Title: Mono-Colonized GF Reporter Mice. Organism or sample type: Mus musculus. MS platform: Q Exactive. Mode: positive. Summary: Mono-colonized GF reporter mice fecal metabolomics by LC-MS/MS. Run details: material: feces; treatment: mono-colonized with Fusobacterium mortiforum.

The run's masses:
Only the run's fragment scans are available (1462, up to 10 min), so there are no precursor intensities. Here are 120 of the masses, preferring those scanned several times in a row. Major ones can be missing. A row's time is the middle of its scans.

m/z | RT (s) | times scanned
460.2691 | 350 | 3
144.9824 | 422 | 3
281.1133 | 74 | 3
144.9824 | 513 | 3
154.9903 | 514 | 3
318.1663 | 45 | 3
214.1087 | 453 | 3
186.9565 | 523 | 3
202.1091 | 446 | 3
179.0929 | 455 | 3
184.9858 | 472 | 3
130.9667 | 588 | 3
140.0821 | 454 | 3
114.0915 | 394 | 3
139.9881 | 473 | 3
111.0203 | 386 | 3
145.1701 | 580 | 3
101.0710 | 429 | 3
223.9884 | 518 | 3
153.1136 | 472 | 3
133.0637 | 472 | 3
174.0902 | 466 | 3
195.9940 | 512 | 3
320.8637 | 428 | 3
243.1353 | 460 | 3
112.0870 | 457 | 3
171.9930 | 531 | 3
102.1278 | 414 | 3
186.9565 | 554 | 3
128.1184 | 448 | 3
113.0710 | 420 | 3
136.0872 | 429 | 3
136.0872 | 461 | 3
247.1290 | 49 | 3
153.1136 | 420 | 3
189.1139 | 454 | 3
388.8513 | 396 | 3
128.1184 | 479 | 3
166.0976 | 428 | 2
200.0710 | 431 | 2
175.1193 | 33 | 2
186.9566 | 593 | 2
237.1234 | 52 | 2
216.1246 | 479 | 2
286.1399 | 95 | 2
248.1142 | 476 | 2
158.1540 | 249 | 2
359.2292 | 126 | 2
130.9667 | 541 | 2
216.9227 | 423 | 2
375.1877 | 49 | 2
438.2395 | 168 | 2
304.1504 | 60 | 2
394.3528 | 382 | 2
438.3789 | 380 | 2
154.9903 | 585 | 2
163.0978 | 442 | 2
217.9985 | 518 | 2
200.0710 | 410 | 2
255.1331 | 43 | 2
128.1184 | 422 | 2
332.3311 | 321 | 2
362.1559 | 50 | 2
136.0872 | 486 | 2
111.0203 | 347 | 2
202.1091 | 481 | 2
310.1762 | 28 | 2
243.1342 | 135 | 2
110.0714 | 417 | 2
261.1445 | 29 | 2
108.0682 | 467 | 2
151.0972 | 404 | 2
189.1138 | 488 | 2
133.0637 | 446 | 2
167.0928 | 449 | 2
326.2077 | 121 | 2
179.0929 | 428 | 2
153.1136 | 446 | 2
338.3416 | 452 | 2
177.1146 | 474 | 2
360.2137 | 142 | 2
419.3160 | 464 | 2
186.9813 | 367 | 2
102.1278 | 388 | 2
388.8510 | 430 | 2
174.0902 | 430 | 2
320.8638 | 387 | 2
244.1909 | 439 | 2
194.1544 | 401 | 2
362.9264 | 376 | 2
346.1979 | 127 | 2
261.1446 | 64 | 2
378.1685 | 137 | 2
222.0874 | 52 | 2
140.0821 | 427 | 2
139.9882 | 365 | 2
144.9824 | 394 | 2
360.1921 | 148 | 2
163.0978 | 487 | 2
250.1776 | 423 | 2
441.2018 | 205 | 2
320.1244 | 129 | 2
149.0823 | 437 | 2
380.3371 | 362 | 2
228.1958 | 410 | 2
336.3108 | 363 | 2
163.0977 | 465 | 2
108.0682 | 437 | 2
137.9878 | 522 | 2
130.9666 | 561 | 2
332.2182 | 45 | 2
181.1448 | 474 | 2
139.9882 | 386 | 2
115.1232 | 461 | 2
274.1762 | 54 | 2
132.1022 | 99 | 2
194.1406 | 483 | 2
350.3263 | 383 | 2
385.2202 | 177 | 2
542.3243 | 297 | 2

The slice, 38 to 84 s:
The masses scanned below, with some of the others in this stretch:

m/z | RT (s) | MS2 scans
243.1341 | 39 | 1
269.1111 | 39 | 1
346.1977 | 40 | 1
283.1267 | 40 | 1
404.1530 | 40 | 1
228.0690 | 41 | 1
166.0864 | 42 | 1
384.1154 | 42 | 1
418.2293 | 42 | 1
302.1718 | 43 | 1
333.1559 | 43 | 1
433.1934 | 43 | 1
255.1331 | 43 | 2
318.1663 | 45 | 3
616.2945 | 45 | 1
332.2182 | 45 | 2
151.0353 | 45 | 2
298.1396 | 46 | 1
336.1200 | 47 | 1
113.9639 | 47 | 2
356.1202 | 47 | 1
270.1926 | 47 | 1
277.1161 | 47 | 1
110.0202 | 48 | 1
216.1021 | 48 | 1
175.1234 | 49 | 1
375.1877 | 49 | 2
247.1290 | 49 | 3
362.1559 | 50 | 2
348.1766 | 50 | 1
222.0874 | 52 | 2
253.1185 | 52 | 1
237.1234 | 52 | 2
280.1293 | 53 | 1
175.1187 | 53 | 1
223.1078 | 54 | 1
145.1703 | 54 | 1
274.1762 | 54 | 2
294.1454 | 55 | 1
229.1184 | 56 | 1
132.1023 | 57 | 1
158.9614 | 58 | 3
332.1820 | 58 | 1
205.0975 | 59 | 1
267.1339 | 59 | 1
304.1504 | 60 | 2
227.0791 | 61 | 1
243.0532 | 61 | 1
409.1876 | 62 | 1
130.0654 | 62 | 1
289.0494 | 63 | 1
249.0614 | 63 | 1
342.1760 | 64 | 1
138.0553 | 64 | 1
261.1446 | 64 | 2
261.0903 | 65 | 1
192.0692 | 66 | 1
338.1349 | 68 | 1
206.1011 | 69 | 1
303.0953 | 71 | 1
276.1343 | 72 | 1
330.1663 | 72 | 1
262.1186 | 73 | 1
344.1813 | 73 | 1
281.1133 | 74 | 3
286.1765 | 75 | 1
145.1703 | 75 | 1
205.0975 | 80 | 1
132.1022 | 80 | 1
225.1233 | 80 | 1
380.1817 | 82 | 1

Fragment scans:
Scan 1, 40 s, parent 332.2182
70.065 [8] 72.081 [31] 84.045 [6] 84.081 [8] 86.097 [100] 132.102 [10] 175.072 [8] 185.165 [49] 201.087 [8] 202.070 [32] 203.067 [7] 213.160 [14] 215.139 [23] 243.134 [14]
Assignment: C15H30N3O5+; most likely C15H29N3O5 as [M+H]+. No structure assigned. (p = 0.96).
Peak formulas, by exact mass:
  70.065 C4H8N+
  72.081 C4H10N+
  84.045 C4H6NO+
  84.081 C5H10N+
  86.097 C5H12N+
  132.102 C6H14NO2+
  175.072 C6H11N2O4+
  185.165 C10H21N2O+
  201.087 C8H13N2O4+
  202.070 C8H12NO5+
  203.067 C7H11N2O5+
  213.160 C11H21N2O2+
  215.139 C10H19N2O3+
  243.134 C11H19N2O4+ (loss of C4H11NO)

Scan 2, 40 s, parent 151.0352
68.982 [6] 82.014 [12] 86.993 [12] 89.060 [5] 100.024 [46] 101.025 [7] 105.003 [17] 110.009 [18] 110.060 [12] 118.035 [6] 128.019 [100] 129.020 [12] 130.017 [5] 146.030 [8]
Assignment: Reads as magnesium adduct ion (MgC5H7N2O2+). (p = 0.79)

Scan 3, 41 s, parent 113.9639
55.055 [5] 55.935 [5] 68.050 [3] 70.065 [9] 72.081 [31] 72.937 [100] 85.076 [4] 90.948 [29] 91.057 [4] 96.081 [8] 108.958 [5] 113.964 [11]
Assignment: Reads as iron adduct ion (FeC2H4NO+). This scan alone may not settle the call. (p = 0.95)

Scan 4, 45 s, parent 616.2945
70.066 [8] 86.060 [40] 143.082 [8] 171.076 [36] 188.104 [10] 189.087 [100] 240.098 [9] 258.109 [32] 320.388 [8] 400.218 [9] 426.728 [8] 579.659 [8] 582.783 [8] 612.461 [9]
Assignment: Fragments with one fitting formula: 171.076 C7H11N2O3+, 143.082 C6H11N2O2+, 86.060 C4H8NO+, 70.066 C4H8N+. No formula scored well. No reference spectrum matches.

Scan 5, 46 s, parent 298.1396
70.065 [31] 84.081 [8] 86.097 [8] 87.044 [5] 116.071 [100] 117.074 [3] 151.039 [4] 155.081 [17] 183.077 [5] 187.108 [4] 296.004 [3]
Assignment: C13H20N3O5+; most likely C13H19N3O5 as [M+H]+. No structure assigned. (p = 0.84).
Possible structures for C13H19N3O5 [M+H]+ (probability):
  CC(NC(=O)C1CCC(=O)N1)C(=O)N1CCCC1C(=O)O (in silico) 0.22
  not listed 0.78
Peak formulas, by exact mass:
  70.065 C4H8N+
  84.081 C5H10N+
  86.097 C5H12N+
  87.044 C4H7O2+
  116.071 C5H10NO2+
  151.039 C8H7O3+
  155.081 C7H11N2O2+
  183.077 C8H11N2O3+
  187.108 C8H15N2O3+

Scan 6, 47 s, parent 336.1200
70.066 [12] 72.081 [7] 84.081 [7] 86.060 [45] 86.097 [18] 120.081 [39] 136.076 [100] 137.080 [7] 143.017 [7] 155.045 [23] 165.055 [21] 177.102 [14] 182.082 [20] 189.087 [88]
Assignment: Tentative composition C15H18N3O6+. (p = 0.66).
Possible structures for C15H19N3O7 [M+H-H2O]+ (probability):
  Asp-Gly-Tyr, NC(CC(=O)O)C(=O)NCC(=O)NC(Cc1ccc(O)cc1)C(=O)O 0.11
  not listed 0.89
Peak formulas, by exact mass:
  70.066 C4H8N+
  72.081 C4H10N+
  84.081 C5H10N+
  86.060 C4H8NO+
  86.097 C5H12N+
  120.081 C8H10N+
  136.076 C8H10NO+
  155.045 C6H7N2O3+
  165.055 C9H9O3+
  177.102 C10H13N2O+
  182.082 C9H12NO3+
  189.087 C7H13N2O4+

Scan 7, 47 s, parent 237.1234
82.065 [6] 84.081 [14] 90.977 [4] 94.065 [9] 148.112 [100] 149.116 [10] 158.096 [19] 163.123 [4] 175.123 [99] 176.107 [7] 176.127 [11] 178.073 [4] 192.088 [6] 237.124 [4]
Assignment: Composition C12H17N2O3+; not identified further. (p = 1.00).
Possible structures for C12H18N2O4 [M+H-H2O]+ (probability):
  pyrraline, NC(CCCCn1c(C=O)ccc1CO)C(=O)O 0.25
  not listed 0.75
Peak formulas, by exact mass:
  82.065 C5H8N+
  84.081 C5H10N+
  94.065 C6H8N+
  148.112 C10H14N+ (loss of C2H3NO3)
  158.096 C11H12N+ (loss of CH5NO3)
  163.123 C10H15N2+ (loss of C2H2O3)
  175.123 C11H15N2+ (loss of CH2O3)
  176.107 C11H14NO+ (loss of CH3NO2)
  237.124 precursor

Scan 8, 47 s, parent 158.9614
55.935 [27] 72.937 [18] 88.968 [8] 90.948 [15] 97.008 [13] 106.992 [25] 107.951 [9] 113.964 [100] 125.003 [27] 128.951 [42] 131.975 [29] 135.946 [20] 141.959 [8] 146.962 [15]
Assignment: Reads as salt cluster ion. (p = 0.80)

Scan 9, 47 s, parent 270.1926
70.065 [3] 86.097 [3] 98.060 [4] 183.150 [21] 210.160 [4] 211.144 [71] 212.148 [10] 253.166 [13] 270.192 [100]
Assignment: Tentatively cyclo(L-Leu-Arg), CC(C)CC1NC(=O)C(CCCNC(=N)N)NC1=O or a related isomer (C12H23N5O2, [M+H]+). (p = 0.51). Likely class: Carboxylic acids and derivatives.
Possible structures for C12H23N5O2 [M+H]+ (probability):
  cyclo(L-Leu-Arg), CC(C)CC1NC(=O)C(CCCNC(=N)N)NC1=O 0.36
  CCC(C)C1NC(=O)C(CCCNC(=N)N)NC1=O (in silico) 0.08
  not listed 0.56
Peak formulas, by exact mass:
  70.065 C4H8N+
  86.097 C5H12N+
  98.060 C5H8NO+
  183.150 C10H19N2O+ (loss of C2H5N3O)
  210.160 C11H20N3O+ (loss of CH4N2O)
  211.144 C11H19N2O2+ (loss of CH5N3)
  253.166 C12H21N4O2+ (loss of NH3)
  270.192 precursor

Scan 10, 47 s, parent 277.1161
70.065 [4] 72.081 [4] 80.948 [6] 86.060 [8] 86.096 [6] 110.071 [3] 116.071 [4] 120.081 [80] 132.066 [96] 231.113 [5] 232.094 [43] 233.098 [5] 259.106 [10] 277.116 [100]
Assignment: Tentative composition C12H18N2NaO4+. This scan alone may not settle the call. (p = 0.85).
Peak formulas, by exact mass:
  70.065 C4H8N+
  72.081 C4H10N+
  86.060 C4H8NO+
  86.096 C5H12N+
  116.071 C5H10NO2+
  120.081 C8H10N+
  132.066 C5H10NO3+
  232.094 C11H15NNaO3+ (loss of CH3NO)
  259.106 C12H16N2NaO3+ (loss of H2O)
  277.116 precursor

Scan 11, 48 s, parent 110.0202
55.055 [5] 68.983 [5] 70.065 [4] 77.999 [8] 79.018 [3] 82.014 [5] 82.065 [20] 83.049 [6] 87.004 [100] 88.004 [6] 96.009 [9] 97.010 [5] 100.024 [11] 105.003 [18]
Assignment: Reads as inorganic or metal-containing ion. (p = 0.91)

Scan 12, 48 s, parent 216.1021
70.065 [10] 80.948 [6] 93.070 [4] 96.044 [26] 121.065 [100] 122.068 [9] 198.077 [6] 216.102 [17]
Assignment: Composition C13H14NO2+; not identified further. (p = 1.00).
Peak formulas, by exact mass:
  70.065 C4H8N+
  93.070 C7H9+
  96.044 C5H6NO+
  121.065 C8H9O+ (loss of C5H5NO)
  216.102 precursor

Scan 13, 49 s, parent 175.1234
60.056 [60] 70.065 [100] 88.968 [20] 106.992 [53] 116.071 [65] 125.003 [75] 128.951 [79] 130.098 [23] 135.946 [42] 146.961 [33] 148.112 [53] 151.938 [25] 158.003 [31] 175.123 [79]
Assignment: Composition C11H15N2+; not identified further. May be an in-source fragment. Some main peaks are unassigned, so the spectrum may be mixed.

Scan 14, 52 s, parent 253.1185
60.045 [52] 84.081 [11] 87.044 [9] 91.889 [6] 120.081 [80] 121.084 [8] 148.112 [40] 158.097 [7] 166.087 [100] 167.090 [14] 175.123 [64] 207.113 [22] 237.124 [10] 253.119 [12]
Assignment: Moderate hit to Ser-phe, OC(=O)C(Cc1ccccc1)NC(=O)C(N)CO; C12H16N2O4 as [M+H]+. The formula is firmer than the structure. Class: Carboxylic acids and derivatives.
Peak formulas, by exact mass:
  60.045 C2H6NO+
  84.081 C5H10N+
  120.081 C8H10N+
  166.087 C9H12NO2+ (loss of C3H5NO2)
  207.113 C11H15N2O2+ (loss of CH2O2)
  253.119 precursor

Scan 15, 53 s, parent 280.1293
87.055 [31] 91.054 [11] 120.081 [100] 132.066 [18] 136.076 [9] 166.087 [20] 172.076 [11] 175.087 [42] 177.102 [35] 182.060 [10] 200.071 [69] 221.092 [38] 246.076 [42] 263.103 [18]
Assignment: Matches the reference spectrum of asparaginyl-phenylalanine. Formula C13H17N3O4, ion [M+H]+, structure NC(=O)CC(N)C(=O)NC(Cc1ccccc1)C(=O)O. Compound class: Organic acids and derivatives / Carboxylic acids and derivatives.
Peak formulas, by exact mass:
  87.055 C3H7N2O+
  91.054 C7H7+ benzyl/tropylium
  120.081 C8H10N+ phenylalanine immonium
  166.087 C9H12NO2+
  172.076 C11H10NO+
  175.087 C10H11N2O+
  177.102 C10H13N2O+
  182.060 C12H8NO+
  200.071 C12H10NO2+
  221.092 C11H13N2O3+ (loss of C2H5NO)
  263.103 C13H15N2O4+ (loss of NH3)

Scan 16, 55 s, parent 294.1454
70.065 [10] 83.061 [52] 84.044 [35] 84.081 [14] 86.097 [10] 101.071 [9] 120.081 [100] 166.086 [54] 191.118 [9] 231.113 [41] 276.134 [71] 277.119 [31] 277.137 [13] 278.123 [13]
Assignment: Tentatively Gln-Phe, NC(=O)CCC(N)C(=O)NC(Cc1ccccc1)C(=O)O or a related isomer (C14H19N3O4, [M+H]+). (p = 0.67). Likely class: Carboxylic acids and derivatives.
Peak formulas, by exact mass:
  70.065 C4H8N+
  83.061 C4H7N2+
  84.044 C4H6NO+
  84.081 C5H10N+
  86.097 C5H12N+
  101.071 C4H9N2O+
  120.081 C8H10N+
  166.086 C9H12NO2+
  191.118 C11H15N2O+
  231.113 C13H15N2O2+ (loss of CH5NO2)
  276.134 C14H18N3O3+ (loss of H2O)
  277.119 C14H17N2O4+ (loss of NH3)

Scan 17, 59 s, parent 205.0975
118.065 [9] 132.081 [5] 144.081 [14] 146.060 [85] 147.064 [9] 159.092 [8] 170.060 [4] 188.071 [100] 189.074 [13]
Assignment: Putatively Tryptophan (C11H12N2O2, [M+H]+): NC(Cc1c[nH]c2ccccc12)C(=O)O Alternative with the same formula: O=C(O)CNCc1c[nH]c2ccccc12. Belongs to Indoles and derivatives.
Peak formulas, by exact mass:
  118.065 C8H8N+ (loss of C3H5NO2)
  132.081 C9H10N+ (loss of C2H3NO2)
  144.081 C10H10N+ (loss of CH3NO2)
  146.060 C9H8NO+ (loss of C2H5NO)
  159.092 C10H11N2+ (loss of CH2O2)
  170.060 C11H8NO+ (loss of H2O + NH3)
  188.071 C11H10NO2+ (loss of NH3)

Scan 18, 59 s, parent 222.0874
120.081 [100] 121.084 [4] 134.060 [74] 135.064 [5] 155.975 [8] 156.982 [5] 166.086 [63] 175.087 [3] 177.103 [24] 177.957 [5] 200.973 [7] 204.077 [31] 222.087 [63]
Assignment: Tentative composition C10H12N3O3+. (p = 0.57).
Peak formulas, by exact mass:
  120.081 C8H10N+
  134.060 C8H8NO+ (loss of C2H4N2O2)
  166.086 C9H12NO2+ (loss of CN2O)
  204.077 C10H10N3O2+ (loss of H2O)
  222.087 precursor

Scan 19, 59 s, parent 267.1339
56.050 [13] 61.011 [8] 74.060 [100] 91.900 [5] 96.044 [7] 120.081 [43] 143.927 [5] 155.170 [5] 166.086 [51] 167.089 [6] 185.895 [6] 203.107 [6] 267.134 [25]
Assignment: Level 3: C13H18N2O4 | [M+H]+ | H-Thr-Phe-OH or isomer | CC(O)C(N)C(=O)NC(Cc1ccccc1)C(=O)O. (Carboxylic acids and derivatives).
Peak formulas, by exact mass:
  56.050 C3H6N+
  74.060 C3H8NO+
  120.081 C8H10N+
  166.086 C9H12NO2+
  267.134 precursor

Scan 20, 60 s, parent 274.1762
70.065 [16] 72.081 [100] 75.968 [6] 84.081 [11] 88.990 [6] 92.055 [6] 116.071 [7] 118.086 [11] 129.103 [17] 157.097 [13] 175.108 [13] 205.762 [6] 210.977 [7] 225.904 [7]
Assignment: C12H24N3O4+; most likely C12H23N3O4 as [M+H]+. No structure assigned. (p = 0.95).
Possible structures for C12H23N3O4 [M+H]+ (probability):
  Val-Gly-Val, CC(C)C(N)C(=O)NCC(=O)NC(C(=O)O)C(C)C 0.50
  not listed 0.50
Peak formulas, by exact mass:
  70.065 C4H8N+
  72.081 C4H10N+
  84.081 C5H10N+
  116.071 C5H10NO2+
  118.086 C5H12NO2+
  129.103 C6H13N2O+
  157.097 C7H13N2O2+
  175.108 C7H15N2O3+ (loss of C5H9NO)

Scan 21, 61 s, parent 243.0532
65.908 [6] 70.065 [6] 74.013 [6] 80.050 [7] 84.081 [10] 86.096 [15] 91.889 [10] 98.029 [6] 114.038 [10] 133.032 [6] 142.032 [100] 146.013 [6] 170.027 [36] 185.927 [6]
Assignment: Comes out with scan 17, and together they fit one molecule, C11H12N2O2, as [M+H]+ there and [M+K]+ here. So this ion is probably C11H12KN2O2+.

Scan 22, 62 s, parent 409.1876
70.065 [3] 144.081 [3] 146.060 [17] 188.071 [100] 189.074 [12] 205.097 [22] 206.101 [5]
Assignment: Elutes with scan 17, and the two masses fit one molecule, C11H12N2O2, as [M+H]+ there and [2M+H]+ here. So this ion is probably C22H25N4O4+.
Peak formulas, by exact mass:
  146.060 C9H8NO+
  188.071 C11H10NO2+
  205.097 C11H13N2O2+

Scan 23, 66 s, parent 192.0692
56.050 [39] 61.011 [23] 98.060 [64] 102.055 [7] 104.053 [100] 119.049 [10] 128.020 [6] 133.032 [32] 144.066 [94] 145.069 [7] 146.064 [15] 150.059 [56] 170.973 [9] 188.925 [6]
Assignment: [M+H]+, C7H13NO3S, CSCCC(N=C(C)O)C(=O)O, N-acetyl-dl-methionine [level 2] Alternative with the same formula: CCCC(=O)NC(CS)C(=O)O. (Carboxylic acids and derivatives).
Peak formulas, by exact mass:
  56.050 C3H6N+
  61.011 C2H5S+
  98.060 C5H8NO+ (loss of C2H6O2S)
  102.055 C4H8NO2+ (loss of C3H6OS)
  104.053 C4H10NS+ (loss of C3H4O3)
  133.032 C5H9O2S+ (loss of C2H5NO)
  144.066 C6H10NO3+ (loss of CH4S)
  146.064 C6H12NOS+ (loss of CH2O2)
  150.059 C5H12NO2S+ (loss of C2H2O)

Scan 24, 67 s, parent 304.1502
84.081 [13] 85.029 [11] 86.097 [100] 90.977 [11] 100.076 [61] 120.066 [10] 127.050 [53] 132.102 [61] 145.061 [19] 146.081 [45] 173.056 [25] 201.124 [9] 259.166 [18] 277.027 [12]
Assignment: C12H22N3O6+; most likely C12H21N3O6 as [M+H]+. No structure assigned. (p = 0.96).
Peak formulas, by exact mass:
  84.081 C5H10N+
  85.029 C4H5O2+
  86.097 C5H12N+
  100.076 C5H10NO+
  120.066 C4H10NO3+
  127.050 C5H7N2O2+
  132.102 C6H14NO2+
  145.061 C5H9N2O3+
  146.081 C6H12NO3+
  173.056 C6H9N2O4+
  201.124 C9H17N2O3+

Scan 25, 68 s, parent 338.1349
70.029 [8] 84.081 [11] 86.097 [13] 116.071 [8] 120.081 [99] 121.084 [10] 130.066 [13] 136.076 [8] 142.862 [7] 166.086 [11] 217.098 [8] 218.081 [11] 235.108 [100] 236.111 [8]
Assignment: C15H20N3O6+; most likely C15H19N3O6 as [M+H]+. No structure assigned. (p = 0.96).
Possible structures for C15H19N3O6 [M+H]+ (probability):
  Asp-Phe-Gly, NC(CC(=O)O)C(=O)NC(Cc1ccccc1)C(=O)NCC(=O)O 0.47
  NC(CC(=O)NC(Cc1ccccc1)C(=O)NCC(=O)O)C(=O)O (in silico) 0.03
  not listed 0.50
Peak formulas, by exact mass:
  70.029 C3H4NO+
  84.081 C5H10N+
  86.097 C5H12N+
  116.071 C5H10NO2+
  120.081 C8H10N+
  130.066 C9H8N+
  136.076 C8H10NO+
  166.086 C9H12NO2+
  217.098 C12H13N2O2+
  218.081 C12H12NO3+
  235.108 C12H15N2O3+

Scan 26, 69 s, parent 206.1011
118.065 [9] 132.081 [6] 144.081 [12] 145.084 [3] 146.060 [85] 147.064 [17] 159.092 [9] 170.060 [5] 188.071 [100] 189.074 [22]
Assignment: Likely Tryptophan, NC(Cc1c[nH]c2ccccc12)C(=O)O (C11H12N2O2, [M+H]+). (p = 0.74) Likely class: Indoles and derivatives. What was isolated is the M+1 isotope of that ion.

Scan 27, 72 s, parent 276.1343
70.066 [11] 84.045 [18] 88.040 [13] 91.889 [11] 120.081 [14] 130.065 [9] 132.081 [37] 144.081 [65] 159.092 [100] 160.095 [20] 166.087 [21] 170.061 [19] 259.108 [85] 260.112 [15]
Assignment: [M+H]+ of C14H17N3O3; probably tryptophylalanine, CC(NC(=O)C(N)Cc1c[nH]c2ccccc12)C(=O)O or a near isomer. (p = 0.74). Likely class: Carboxylic acids and derivatives.
Peak formulas, by exact mass:
  70.066 C4H8N+
  84.045 C4H6NO+
  88.040 C3H6NO2+
  120.081 C8H10N+
  130.065 C9H8N+
  132.081 C9H10N+
  144.081 C10H10N+
  159.092 C10H11N2+
  166.087 C9H12NO2+
  170.061 C11H8NO+
  259.108 C14H15N2O3+ (loss of NH3)

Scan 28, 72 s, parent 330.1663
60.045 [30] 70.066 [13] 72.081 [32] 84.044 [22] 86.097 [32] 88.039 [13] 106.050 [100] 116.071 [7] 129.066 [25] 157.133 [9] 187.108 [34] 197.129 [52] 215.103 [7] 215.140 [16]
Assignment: Composition C14H24N3O6+; not identified further. (p = 0.97).
Peak formulas, by exact mass:
  60.045 C2H6NO+
  70.066 C4H8N+
  72.081 C4H10N+
  84.044 C4H6NO+
  86.097 C5H12N+
  88.039 C3H6NO2+
  106.050 C3H8NO3+
  116.071 C5H10NO2+
  129.066 C5H9N2O2+
  157.133 C8H17N2O+
  187.108 C8H15N2O3+
  197.129 C10H17N2O2+
  215.103 C9H15N2O4+
  215.140 C10H19N2O3+

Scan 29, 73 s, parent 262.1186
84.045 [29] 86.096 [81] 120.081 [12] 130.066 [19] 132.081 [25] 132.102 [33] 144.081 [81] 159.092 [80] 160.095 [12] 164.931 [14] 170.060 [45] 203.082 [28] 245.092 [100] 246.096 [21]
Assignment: [M+H]+ of C13H15N3O3. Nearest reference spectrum Trp-gly, NC(Cc1c[nH]c2ccccc12)C(=O)NCC(=O)O; the fit is partial, so an isomer is as likely. Belongs to Carboxylic acids and derivatives.
Peak formulas, by exact mass:
  130.066 C9H8N+
  132.081 C9H10N+
  144.081 C10H10N+
  159.092 C10H11N2+
  170.060 C11H8NO+ (loss of C2H8N2O2)
  203.082 C11H11N2O2+ (loss of C2H5NO)
  245.092 C13H13N2O3+ (loss of NH3)

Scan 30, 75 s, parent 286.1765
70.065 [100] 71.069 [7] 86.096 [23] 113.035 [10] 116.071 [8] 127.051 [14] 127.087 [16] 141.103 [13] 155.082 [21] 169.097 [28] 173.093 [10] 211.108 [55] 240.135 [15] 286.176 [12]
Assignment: C13H24N3O4+; most likely C13H23N3O4 as [M+H]+. No structure assigned. (p = 0.97).
Peak formulas, by exact mass:
  70.065 C4H8N+
  86.096 C5H12N+
  113.035 C4H5N2O2+
  116.071 C5H10NO2+
  127.051 C5H7N2O2+
  127.087 C6H11N2O+
  141.103 C7H13N2O+
  155.082 C7H11N2O2+
  169.097 C8H13N2O2+
  173.093 C7H13N2O3+
  211.108 C10H15N2O3+ (loss of C3H9NO)
  240.135 C11H18N3O3+ (loss of C2H6O)
  286.176 precursor

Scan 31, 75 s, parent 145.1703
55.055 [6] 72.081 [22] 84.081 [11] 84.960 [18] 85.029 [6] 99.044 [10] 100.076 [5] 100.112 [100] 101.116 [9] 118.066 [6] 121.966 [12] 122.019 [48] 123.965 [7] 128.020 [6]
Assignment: C8H21N2+; most likely C8H20N2 as [M+H]+. No structure assigned. (p = 0.92). Likely class: Organonitrogen compounds.
Peak formulas, by exact mass:
  55.055 C4H7+
  72.081 C4H10N+ (loss of C4H11N)
  100.112 C6H14N+ (loss of C2H7N)

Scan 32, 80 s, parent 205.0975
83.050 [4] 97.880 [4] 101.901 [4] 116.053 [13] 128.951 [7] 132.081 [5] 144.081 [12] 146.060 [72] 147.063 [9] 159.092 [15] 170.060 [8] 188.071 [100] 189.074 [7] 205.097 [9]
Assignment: [M+H]+, C11H12N2O2, NC(Cc1c[nH]c2ccccc12)C(=O)O, Tryptophan [level 2] Ambiguous: O=C(O)CNCc1c[nH]c2ccccc12 fits too. (Organoheterocyclic compounds > Indoles and derivatives).
Peak formulas, by exact mass:
  132.081 C9H10N+ (loss of C2H3NO2)
  144.081 C10H10N+ (loss of CH3NO2)
  146.060 C9H8NO+ (loss of C2H5NO)
  159.092 C10H11N2+ (loss of CH2O2)
  170.060 C11H8NO+ (loss of H2O + NH3)
  188.071 C11H10NO2+ (loss of NH3)
  205.097 precursor

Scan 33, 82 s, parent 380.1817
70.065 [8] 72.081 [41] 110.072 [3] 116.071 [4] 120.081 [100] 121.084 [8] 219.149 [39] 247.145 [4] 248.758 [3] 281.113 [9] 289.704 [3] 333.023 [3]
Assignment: Tentatively Val-Phe-Asp, CC(C)C(N)C(=O)NC(Cc1ccccc1)C(=O)NC(CC(=O)O)C(=O)O or a related isomer (C18H25N3O6, [M+H]+). (p = 0.62). Likely class: Polypeptides.
Peak formulas, by exact mass:
  70.065 C4H8N+
  72.081 C4H10N+
  120.081 C8H10N+
  219.149 C13H19N2O+
  281.113 C13H17N2O5+ (loss of C5H9NO)

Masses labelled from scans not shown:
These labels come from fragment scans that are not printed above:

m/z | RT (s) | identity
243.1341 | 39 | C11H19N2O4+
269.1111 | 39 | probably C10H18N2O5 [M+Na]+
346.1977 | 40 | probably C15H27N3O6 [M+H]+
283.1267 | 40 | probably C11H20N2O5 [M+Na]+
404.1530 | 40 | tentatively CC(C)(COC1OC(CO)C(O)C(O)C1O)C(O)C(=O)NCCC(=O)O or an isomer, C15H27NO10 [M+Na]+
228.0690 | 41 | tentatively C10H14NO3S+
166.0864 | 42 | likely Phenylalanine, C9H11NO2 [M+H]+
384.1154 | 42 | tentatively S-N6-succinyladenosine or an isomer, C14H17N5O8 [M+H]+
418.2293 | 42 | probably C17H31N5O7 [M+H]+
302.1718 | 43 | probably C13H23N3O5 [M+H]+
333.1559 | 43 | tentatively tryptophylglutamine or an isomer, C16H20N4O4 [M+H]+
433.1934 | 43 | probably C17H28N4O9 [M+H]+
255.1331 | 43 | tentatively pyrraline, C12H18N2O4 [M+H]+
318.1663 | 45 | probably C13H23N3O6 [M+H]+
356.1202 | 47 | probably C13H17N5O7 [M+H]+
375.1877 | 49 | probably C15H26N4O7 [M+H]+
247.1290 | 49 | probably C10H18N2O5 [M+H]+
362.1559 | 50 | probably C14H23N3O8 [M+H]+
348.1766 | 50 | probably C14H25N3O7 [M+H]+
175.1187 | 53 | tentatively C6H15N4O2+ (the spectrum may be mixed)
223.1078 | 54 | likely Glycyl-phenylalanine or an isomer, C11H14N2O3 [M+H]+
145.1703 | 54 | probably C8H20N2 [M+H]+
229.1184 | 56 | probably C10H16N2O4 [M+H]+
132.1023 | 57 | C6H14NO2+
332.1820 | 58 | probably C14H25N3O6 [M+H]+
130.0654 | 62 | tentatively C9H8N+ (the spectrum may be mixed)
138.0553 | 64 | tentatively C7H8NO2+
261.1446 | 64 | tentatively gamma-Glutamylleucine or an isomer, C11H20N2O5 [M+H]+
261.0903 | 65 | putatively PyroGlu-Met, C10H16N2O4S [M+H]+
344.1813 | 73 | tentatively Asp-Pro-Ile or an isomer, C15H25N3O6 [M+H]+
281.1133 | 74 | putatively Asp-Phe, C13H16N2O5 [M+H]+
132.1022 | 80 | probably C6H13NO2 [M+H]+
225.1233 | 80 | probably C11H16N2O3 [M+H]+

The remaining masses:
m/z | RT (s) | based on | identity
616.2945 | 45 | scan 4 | unknown
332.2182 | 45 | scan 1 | probably C15H29N3O5 [M+H]+
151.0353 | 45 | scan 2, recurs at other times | probably a magnesium adduct ion (perhaps background, or a peak's tail)
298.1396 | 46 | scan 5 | probably C13H19N3O5 [M+H]+
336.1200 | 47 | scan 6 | tentatively C15H18N3O6+
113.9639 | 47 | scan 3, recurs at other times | probably an iron adduct ion (perhaps background, or a peak's tail)
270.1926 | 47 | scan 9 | tentatively cyclo(L-Leu-Arg) or an isomer, C12H23N5O2 [M+H]+
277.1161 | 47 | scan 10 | tentatively C12H18N2NaO4+
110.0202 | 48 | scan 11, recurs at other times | probably an inorganic or metal-containing ion (perhaps background, or a peak's tail)
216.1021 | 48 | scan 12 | C13H14NO2+
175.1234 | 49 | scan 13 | probably C11H15N2+ (the spectrum may be mixed)
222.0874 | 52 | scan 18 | tentatively C10H12N3O3+
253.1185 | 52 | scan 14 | tentatively Ser-phe or an isomer, C12H16N2O4 [M+H]+
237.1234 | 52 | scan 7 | C12H17N2O3+
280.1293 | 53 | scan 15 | putatively asparaginyl-phenylalanine, C13H17N3O4 [M+H]+
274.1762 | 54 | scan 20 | probably C12H23N3O4 [M+H]+
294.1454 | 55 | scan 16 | tentatively Gln-Phe or an isomer, C14H19N3O4 [M+H]+
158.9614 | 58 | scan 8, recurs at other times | probably a salt cluster ion (perhaps background, or a peak's tail)
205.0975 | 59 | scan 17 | putatively Tryptophan or an isomer, C11H12N2O2 [M+H]+
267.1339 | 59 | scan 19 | tentatively H-Thr-Phe-OH or an isomer, C13H18N2O4 [M+H]+
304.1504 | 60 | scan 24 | probably C12H21N3O6 [M+H]+
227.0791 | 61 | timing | probably [M+Na]+ of the molecule that gives 205.0975 (putatively Tryptophan or an isomer)
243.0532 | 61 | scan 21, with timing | probably [M+K]+ of the molecule that gives 205.0975 (putatively Tryptophan or an isomer)
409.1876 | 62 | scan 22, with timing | probably [2M+H]+ of the molecule that gives 205.0975 (putatively Tryptophan or an isomer)
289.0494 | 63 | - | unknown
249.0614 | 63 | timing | probably [M+2Na-H]+ of the molecule that gives 205.0975 (putatively Tryptophan or an isomer)
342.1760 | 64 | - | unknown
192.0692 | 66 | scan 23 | putatively N-acetyl-dl-methionine or an isomer, C7H13NO3S [M+H]+
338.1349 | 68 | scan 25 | probably C15H19N3O6 [M+H]+
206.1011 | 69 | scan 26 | perhaps an isotope peak of C11H13N2O2+
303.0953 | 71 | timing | probably [M+Na]+ of the molecule that gives 281.1133 (putatively Asp-Phe)
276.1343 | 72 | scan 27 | likely tryptophylalanine or an isomer, C14H17N3O3 [M+H]+
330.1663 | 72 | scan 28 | C14H24N3O6+
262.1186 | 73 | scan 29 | tentatively Trp-gly or an isomer, C13H15N3O3 [M+H]+
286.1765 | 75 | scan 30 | probably C13H23N3O4 [M+H]+
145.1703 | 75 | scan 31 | probably C8H20N2 [M+H]+
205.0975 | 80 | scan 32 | putatively Tryptophan or an isomer, C11H12N2O2 [M+H]+
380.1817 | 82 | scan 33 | tentatively Val-Phe-Asp or an isomer, C18H25N3O6 [M+H]+

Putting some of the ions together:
- At 59 s, 5 masses probably come from one molecule, putatively Tryptophan or an isomer (C11H12N2O2): 205.0975 [M+H]+, 227.0791 [M+Na]+, 243.0532 [M+K]+, 249.0614 [M+2Na-H]+ and 409.1876 [2M+H]+.
- At 74 s, 2 masses probably come from one molecule, putatively Asp-Phe (C13H16N2O5): 281.1133 [M+H]+ and 303.0953 [M+Na]+.